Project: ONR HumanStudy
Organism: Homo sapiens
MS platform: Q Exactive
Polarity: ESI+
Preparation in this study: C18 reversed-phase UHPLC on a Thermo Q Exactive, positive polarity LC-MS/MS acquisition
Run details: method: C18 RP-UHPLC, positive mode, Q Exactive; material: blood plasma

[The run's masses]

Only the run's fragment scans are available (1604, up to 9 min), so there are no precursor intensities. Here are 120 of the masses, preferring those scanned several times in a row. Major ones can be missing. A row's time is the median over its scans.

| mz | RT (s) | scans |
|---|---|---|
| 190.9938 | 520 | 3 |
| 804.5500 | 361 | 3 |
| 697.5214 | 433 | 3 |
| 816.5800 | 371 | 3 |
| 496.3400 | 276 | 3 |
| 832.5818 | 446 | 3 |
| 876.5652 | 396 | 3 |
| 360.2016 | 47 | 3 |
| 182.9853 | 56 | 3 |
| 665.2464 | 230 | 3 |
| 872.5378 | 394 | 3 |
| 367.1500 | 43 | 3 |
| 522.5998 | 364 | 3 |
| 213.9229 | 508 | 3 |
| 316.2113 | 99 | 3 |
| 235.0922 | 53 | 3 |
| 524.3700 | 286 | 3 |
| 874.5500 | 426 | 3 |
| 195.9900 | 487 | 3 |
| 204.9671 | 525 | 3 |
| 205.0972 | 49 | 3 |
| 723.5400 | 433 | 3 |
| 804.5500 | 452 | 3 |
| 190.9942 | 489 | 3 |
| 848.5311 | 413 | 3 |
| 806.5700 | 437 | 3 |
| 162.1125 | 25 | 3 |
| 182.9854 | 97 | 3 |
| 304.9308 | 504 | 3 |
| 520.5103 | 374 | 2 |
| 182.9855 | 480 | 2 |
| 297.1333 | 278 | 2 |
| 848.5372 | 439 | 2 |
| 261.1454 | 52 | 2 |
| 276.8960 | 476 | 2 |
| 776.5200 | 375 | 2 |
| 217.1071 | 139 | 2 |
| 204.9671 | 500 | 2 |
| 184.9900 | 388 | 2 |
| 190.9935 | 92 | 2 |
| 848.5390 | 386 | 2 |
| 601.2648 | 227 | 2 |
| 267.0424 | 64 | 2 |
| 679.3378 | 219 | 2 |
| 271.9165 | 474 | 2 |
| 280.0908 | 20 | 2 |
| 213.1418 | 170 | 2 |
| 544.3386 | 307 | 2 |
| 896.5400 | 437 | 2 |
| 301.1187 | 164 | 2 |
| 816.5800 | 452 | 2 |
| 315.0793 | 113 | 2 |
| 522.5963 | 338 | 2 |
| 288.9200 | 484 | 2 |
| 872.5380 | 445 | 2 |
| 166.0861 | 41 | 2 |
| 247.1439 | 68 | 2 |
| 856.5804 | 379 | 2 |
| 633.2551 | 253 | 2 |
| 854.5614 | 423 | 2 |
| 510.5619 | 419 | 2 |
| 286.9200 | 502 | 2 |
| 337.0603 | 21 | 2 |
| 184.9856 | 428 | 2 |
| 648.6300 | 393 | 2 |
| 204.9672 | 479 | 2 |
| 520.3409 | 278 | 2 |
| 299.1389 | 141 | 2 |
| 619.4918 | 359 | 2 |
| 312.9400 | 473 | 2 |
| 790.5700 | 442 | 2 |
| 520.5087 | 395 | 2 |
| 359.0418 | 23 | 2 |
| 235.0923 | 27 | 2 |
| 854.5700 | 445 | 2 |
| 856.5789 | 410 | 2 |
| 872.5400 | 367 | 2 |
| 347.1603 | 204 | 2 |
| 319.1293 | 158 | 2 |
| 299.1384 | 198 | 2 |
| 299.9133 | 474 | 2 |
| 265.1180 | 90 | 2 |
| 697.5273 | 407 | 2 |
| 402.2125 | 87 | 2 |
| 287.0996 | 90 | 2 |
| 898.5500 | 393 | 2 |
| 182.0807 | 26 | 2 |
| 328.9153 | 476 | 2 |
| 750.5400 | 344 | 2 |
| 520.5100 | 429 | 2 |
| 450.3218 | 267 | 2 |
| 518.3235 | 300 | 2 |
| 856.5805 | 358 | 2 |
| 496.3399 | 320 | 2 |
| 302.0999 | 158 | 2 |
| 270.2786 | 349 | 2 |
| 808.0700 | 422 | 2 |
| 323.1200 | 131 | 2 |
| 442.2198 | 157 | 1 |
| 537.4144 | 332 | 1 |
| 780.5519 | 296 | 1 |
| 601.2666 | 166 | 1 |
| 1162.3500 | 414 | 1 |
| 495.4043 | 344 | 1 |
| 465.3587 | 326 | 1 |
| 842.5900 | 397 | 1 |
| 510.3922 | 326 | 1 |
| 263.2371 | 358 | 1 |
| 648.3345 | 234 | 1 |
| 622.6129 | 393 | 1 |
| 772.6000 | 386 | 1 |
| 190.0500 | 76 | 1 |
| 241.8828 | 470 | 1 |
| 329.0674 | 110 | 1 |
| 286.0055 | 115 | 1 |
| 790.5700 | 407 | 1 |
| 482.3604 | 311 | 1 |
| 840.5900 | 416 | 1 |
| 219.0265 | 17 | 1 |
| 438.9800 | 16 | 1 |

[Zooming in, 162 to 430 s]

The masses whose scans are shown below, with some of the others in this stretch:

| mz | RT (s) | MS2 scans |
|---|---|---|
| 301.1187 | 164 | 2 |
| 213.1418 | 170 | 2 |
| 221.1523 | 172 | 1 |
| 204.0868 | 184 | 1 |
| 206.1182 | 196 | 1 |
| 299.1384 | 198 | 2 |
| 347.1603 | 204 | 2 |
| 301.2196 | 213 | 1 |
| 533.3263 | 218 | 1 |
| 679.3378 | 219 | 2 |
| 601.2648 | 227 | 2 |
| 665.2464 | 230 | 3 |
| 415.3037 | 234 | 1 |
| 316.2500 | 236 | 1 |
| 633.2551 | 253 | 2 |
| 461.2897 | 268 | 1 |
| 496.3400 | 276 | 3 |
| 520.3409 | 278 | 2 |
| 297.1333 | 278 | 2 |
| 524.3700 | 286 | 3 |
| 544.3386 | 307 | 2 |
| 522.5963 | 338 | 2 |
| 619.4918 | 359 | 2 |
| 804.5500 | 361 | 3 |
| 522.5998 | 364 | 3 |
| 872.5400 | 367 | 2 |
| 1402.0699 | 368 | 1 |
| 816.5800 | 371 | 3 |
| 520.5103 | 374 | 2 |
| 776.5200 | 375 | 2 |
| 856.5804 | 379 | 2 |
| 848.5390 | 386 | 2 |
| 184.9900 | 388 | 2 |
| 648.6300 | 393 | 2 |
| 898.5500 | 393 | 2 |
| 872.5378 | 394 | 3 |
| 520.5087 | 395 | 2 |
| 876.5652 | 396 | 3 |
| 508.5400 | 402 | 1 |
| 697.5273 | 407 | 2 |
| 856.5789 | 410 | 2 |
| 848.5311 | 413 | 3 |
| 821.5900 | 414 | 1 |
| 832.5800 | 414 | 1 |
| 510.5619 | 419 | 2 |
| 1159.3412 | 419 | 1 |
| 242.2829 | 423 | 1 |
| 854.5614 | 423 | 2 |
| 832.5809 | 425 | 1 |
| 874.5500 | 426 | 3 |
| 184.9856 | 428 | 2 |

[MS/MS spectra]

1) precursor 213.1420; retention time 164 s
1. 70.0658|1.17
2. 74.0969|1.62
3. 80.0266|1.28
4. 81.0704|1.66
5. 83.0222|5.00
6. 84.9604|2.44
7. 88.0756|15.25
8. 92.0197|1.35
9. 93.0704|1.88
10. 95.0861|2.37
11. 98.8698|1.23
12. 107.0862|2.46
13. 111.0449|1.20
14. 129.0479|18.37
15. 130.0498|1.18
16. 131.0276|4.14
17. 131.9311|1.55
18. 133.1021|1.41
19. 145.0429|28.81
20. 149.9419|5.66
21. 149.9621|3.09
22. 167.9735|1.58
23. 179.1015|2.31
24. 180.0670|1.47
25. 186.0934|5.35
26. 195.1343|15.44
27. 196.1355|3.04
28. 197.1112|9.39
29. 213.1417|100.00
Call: Fragments with one fitting formula: 107.0862 C8H11+, 95.0861 C7H11+, 93.0704 C7H9+, 81.0704 C6H9+, 74.0969 C4H12N+.

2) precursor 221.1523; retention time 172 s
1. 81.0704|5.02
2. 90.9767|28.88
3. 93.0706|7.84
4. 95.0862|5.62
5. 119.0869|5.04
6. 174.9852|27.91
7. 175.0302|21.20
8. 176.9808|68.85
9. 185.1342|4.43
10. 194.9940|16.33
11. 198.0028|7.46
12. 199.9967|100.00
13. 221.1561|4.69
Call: Fragments with one fitting formula: 95.0862 C7H11+, 93.0706 C7H9+, 81.0704 C6H9+.

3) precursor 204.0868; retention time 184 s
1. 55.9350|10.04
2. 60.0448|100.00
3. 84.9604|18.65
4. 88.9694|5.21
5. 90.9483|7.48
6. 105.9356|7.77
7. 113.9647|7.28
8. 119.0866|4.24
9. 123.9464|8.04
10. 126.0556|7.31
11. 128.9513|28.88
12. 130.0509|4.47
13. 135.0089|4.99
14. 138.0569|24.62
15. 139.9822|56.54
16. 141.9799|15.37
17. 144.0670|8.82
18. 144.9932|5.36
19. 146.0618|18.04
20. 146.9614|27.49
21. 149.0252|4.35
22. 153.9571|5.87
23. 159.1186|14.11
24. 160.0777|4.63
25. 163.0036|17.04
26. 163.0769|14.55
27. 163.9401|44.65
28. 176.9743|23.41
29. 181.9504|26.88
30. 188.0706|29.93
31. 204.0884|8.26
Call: Tentative composition C8H14NO5+. The call may need more than this one scan. Some main peaks are unassigned, so the spectrum may be mixed.

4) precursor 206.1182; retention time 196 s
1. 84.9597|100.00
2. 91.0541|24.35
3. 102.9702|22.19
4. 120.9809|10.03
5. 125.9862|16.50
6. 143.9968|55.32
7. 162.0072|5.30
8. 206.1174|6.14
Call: Reads as calcium adduct ion (CaC6H20N3O2+). (p = 0.58)

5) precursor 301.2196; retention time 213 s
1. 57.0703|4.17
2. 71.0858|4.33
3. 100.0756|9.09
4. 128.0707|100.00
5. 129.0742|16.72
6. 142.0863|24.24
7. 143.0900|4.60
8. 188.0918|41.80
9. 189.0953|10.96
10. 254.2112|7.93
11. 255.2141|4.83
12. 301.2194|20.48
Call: C16H30NO4+; most likely C16H29NO4 as [M+H]+. No structure assigned. (p = 0.81) Likely class: Carboxylic acids and derivatives. The selected precursor is its M+1 isotope peak.

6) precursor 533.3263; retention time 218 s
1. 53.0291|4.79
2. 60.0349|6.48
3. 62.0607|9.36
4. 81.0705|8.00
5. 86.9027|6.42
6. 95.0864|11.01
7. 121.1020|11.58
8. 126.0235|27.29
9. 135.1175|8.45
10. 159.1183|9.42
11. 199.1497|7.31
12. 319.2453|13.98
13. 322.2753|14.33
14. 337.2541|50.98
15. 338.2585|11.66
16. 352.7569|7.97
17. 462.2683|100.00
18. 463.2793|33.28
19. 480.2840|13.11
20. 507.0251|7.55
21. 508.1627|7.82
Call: Tentatively Taurocholic acid, CC(CCC(=O)NCCS(=O)(=O)O)C1CCC2C3C(O)CC4CC(O)CCC4(C)C3CC(O)C12C or a related isomer (C26H45NO7S, [M+NH4]+). (p = 0.58). Likely class: Steroids and steroid derivatives.
Peak assignments:
  62.0607: C2H8NO+
  81.0705: C6H9+
  95.0864: C7H11+
  121.1020: C9H13+
  135.1175: C10H15+
  319.2453: C21H35S+
  322.2753: C20H36NO2+
  462.2683: C26H40NO4S+
Possible structures for C26H45NO7S [M+NH4]+ (probability):
  Taurocholic acid, CC(CCC(=O)NCCS(=O)(=O)O)C1CCC2C3C(O)CC4CC(O)CCC4(C)C3CC(O)C12C: 0.23
  CC(CCC(=O)NCCS(=O)(=O)O)C1CCC2C3CC(O)C4CC(O)CCC4(C)C3CC(O)C12C: 0.06
  taurohyocholic acid, CC(CCC(=O)NCCS(=O)(=O)O)C1CCC2C3C(O)C(O)C4CC(O)CCC4(C)C3CCC12C: 0.05
  other: 0.66

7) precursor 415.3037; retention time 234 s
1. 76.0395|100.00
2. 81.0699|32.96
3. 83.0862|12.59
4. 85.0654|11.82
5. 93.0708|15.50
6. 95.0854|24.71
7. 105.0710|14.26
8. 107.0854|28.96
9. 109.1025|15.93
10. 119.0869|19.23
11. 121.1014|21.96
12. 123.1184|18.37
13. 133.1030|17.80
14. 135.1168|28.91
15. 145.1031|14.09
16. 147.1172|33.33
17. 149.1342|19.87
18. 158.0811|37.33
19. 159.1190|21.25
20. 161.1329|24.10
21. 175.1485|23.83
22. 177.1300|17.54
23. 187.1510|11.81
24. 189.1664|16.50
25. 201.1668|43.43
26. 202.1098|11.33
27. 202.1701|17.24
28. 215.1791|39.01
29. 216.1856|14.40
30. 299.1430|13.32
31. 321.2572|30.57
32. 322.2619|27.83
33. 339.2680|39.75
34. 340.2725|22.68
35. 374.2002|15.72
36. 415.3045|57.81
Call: Neutral losses: C2H5NO2 to 340.2725. Fragments with one fitting formula: 161.1329 C12H17+, 147.1172 C11H15+, 135.1168 C10H15+, 121.1014 C9H13+, 107.0854 C8H11+, 95.0854 C7H11+, 93.0708 C7H9+, 85.0654 C5H9O+, 83.0862 C6H11+, 81.0699 C6H9+, 76.0395 C2H6NO2+.

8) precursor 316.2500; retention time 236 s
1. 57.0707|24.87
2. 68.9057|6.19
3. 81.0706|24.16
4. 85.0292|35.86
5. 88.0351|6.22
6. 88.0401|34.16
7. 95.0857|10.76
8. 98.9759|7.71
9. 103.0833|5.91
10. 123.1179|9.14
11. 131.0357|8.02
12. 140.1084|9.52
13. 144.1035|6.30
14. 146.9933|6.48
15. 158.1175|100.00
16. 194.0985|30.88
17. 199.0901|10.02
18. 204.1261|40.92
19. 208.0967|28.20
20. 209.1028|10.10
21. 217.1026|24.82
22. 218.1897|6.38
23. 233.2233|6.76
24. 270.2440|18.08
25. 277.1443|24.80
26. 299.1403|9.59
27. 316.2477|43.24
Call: Tentative composition C17H34NO4+. A better scan would help confirm this. (p = 0.58).
Peak assignments:
  57.0707: C4H9+
  81.0706: C6H9+
  85.0292: C4H5O2+
  88.0401: C3H6NO2+
  95.0857: C7H11+
  158.1175: C8H16NO2+
  218.1897: C15H24N+
  270.2440: C16H32NO2+ (CH2O2 lost)
  316.2477: precursor

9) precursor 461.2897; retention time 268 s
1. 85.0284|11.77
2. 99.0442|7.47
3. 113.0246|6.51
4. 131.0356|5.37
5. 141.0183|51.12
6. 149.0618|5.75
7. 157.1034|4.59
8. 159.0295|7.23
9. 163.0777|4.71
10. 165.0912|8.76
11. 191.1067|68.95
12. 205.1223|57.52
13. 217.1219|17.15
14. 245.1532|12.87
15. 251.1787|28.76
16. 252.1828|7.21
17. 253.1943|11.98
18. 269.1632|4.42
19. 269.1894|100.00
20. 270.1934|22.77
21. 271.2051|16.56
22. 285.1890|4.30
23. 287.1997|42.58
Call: C27H41O6+; most likely C27H40O6 as [M+H]+. No structure assigned. (p = 0.85). Likely class: Steroids and steroid derivatives. A better scan would help confirm this.
Peak assignments:
  85.0284: C4H5O2+
  99.0442: C5H7O2+
  141.0183: C6H5O4+
  159.0295: C6H7O5+
  165.0912: C10H13O2+
  191.1067: C12H15O2+
  205.1223: C13H17O2+
  217.1219: C14H17O2+
  245.1532: C16H21O2+
  251.1787: C19H23+
  253.1943: C19H25+
  269.1894: C19H25O+
  271.2051: C19H27O+
  287.1997: C19H27O2+

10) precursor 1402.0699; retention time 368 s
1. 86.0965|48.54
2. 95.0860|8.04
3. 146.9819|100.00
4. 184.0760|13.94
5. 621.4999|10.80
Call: Fragments with one fitting formula: 95.0860 C7H11+, 86.0965 C5H12N+.

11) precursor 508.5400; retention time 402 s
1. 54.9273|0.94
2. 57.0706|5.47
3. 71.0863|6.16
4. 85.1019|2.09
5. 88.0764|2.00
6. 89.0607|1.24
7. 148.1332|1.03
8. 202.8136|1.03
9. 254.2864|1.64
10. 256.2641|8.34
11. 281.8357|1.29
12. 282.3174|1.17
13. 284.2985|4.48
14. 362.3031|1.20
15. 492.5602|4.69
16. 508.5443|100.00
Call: Fragments with one fitting formula: 148.1332 C7H18NO2+, 89.0607 C4H9O2+, 88.0764 C4H10NO+, 85.1019 C6H13+, 71.0863 C5H11+, 57.0706 C4H9+.

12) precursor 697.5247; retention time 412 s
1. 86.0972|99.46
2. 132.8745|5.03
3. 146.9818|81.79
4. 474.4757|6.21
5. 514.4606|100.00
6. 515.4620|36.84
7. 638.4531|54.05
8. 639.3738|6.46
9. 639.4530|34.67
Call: [M+Na]+ of SM 32:1;O2, C37H75N2O6P. (p = 0.98).
Peak assignments:
  86.0972: C5H12N+
  146.9818: C2H5NaO4P+
  638.4531: C34H66NNaO6P+ (C3H9N lost)

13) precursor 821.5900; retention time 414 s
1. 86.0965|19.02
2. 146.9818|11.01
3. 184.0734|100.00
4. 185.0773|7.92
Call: Tentative composition C47H83NO8P+.

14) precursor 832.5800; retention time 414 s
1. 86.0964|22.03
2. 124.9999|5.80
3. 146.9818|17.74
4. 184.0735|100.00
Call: C48H83NO8P+; most likely C48H82NO8P as [M+H]+. No structure assigned. (p = 0.98). Likely class: Glycerophospholipids.
Peak assignments:
  86.0964: C5H12N+
  124.9999: C2H6O4P+
  184.0735: C5H15NO4P+

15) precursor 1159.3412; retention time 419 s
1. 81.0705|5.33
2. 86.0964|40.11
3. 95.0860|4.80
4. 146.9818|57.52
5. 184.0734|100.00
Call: Fragments with one fitting formula: 86.0964 C5H12N+, 81.0705 C6H9+.

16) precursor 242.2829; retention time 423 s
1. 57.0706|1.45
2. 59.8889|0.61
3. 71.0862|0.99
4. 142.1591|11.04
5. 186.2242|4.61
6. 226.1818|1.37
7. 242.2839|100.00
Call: Ion formula C16H36N+; adduct and structure open. (p = 1.00).
Peak assignments:
  57.0706: C4H9+
  71.0862: C5H11+
  142.1591: C9H20N+
  242.2839: precursor

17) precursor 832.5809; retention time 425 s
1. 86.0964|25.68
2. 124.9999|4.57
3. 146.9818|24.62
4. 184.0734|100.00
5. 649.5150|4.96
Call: C48H83NO8P+; most likely C48H82NO8P as [M+H]+. No structure assigned. (p = 0.97). Likely class: Glycerophospholipids.
Peak assignments:
  86.0964: C5H12N+
  124.9999: C2H6O4P+
  184.0734: C5H15NO4P+

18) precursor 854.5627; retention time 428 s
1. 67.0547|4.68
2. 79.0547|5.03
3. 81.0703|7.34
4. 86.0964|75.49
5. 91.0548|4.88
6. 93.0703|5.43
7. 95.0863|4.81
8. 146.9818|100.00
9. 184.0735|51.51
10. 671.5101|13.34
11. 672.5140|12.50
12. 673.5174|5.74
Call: Elutes with scan 17, and the two masses fit one molecule, C48H82NO8P, as [M+H]+ there and [M+Na]+ here. A weak lead: PC 40:7, C48H82NO8P, [M+Na]+. (p = 0.60).
Peak assignments:
  67.0547: C5H7+
  79.0547: C6H7+
  81.0703: C6H9+
  86.0964: C5H12N+
  91.0548: C7H7+
  93.0703: C7H9+
  95.0863: C7H11+
  146.9818: C2H5NaO4P+

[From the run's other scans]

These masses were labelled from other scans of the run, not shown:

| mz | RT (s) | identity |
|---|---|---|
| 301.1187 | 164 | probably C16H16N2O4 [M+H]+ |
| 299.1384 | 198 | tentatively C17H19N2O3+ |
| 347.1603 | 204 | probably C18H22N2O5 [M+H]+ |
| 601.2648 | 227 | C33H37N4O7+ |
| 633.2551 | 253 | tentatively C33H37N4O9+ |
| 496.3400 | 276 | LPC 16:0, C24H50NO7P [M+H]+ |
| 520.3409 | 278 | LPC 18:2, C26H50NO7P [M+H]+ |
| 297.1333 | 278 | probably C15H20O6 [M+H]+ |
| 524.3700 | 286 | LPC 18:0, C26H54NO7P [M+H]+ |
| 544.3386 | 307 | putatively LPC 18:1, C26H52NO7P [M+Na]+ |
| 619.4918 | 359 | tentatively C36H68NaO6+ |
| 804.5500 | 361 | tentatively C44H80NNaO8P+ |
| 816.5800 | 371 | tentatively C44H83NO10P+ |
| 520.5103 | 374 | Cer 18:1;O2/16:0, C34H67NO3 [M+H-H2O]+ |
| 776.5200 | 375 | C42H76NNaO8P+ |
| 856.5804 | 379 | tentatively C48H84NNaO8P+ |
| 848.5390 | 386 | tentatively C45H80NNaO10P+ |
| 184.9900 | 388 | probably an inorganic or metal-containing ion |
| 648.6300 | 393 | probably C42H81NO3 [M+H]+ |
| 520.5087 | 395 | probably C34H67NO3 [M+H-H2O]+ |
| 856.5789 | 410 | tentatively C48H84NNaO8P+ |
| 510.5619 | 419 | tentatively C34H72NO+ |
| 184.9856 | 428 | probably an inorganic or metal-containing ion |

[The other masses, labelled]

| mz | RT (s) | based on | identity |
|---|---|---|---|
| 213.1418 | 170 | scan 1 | unknown |
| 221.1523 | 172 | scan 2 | unknown |
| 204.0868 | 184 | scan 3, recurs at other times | tentatively C8H14NO5+ (the spectrum may be mixed) (perhaps background, or a peak's tail) |
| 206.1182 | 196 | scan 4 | probably a calcium adduct ion |
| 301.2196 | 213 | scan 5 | perhaps an isotope peak of C16H30NO4+ |
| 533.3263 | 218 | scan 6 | tentatively Taurocholic acid or an isomer, C26H45NO7S [M+NH4]+ |
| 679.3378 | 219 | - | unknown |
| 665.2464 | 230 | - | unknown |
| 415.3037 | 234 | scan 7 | unknown |
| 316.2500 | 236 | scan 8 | tentatively C17H34NO4+ |
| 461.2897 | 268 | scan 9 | probably C27H40O6 [M+H]+ |
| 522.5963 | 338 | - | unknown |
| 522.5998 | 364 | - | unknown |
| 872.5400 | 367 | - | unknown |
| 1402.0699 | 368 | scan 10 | unknown |
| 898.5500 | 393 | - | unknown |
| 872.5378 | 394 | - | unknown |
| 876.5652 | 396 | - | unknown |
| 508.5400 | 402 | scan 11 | unknown |
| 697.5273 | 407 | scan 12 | SM 32:1;O2, C37H75N2O6P [M+Na]+ |
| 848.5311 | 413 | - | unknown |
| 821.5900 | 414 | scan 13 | perhaps an isotope peak of C47H83NO8P+ |
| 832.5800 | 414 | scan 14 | probably C48H82NO8P [M+H]+ |
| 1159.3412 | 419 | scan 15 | unknown |
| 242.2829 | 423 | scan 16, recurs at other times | C16H36N+ (perhaps background, or a peak's tail) |
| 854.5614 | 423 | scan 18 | tentatively PC 40:7, C48H82NO8P [M+Na]+ |
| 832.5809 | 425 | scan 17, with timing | probably [M+H]+ of the molecule that gives 854.5614 (tentatively PC 40:7) |
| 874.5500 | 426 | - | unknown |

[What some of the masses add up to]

- At 423 s, 2 masses probably come from one molecule, tentatively PC 40:7 (C48H82NO8P): 854.5614 [M+Na]+ and 832.5809 [M+H]+.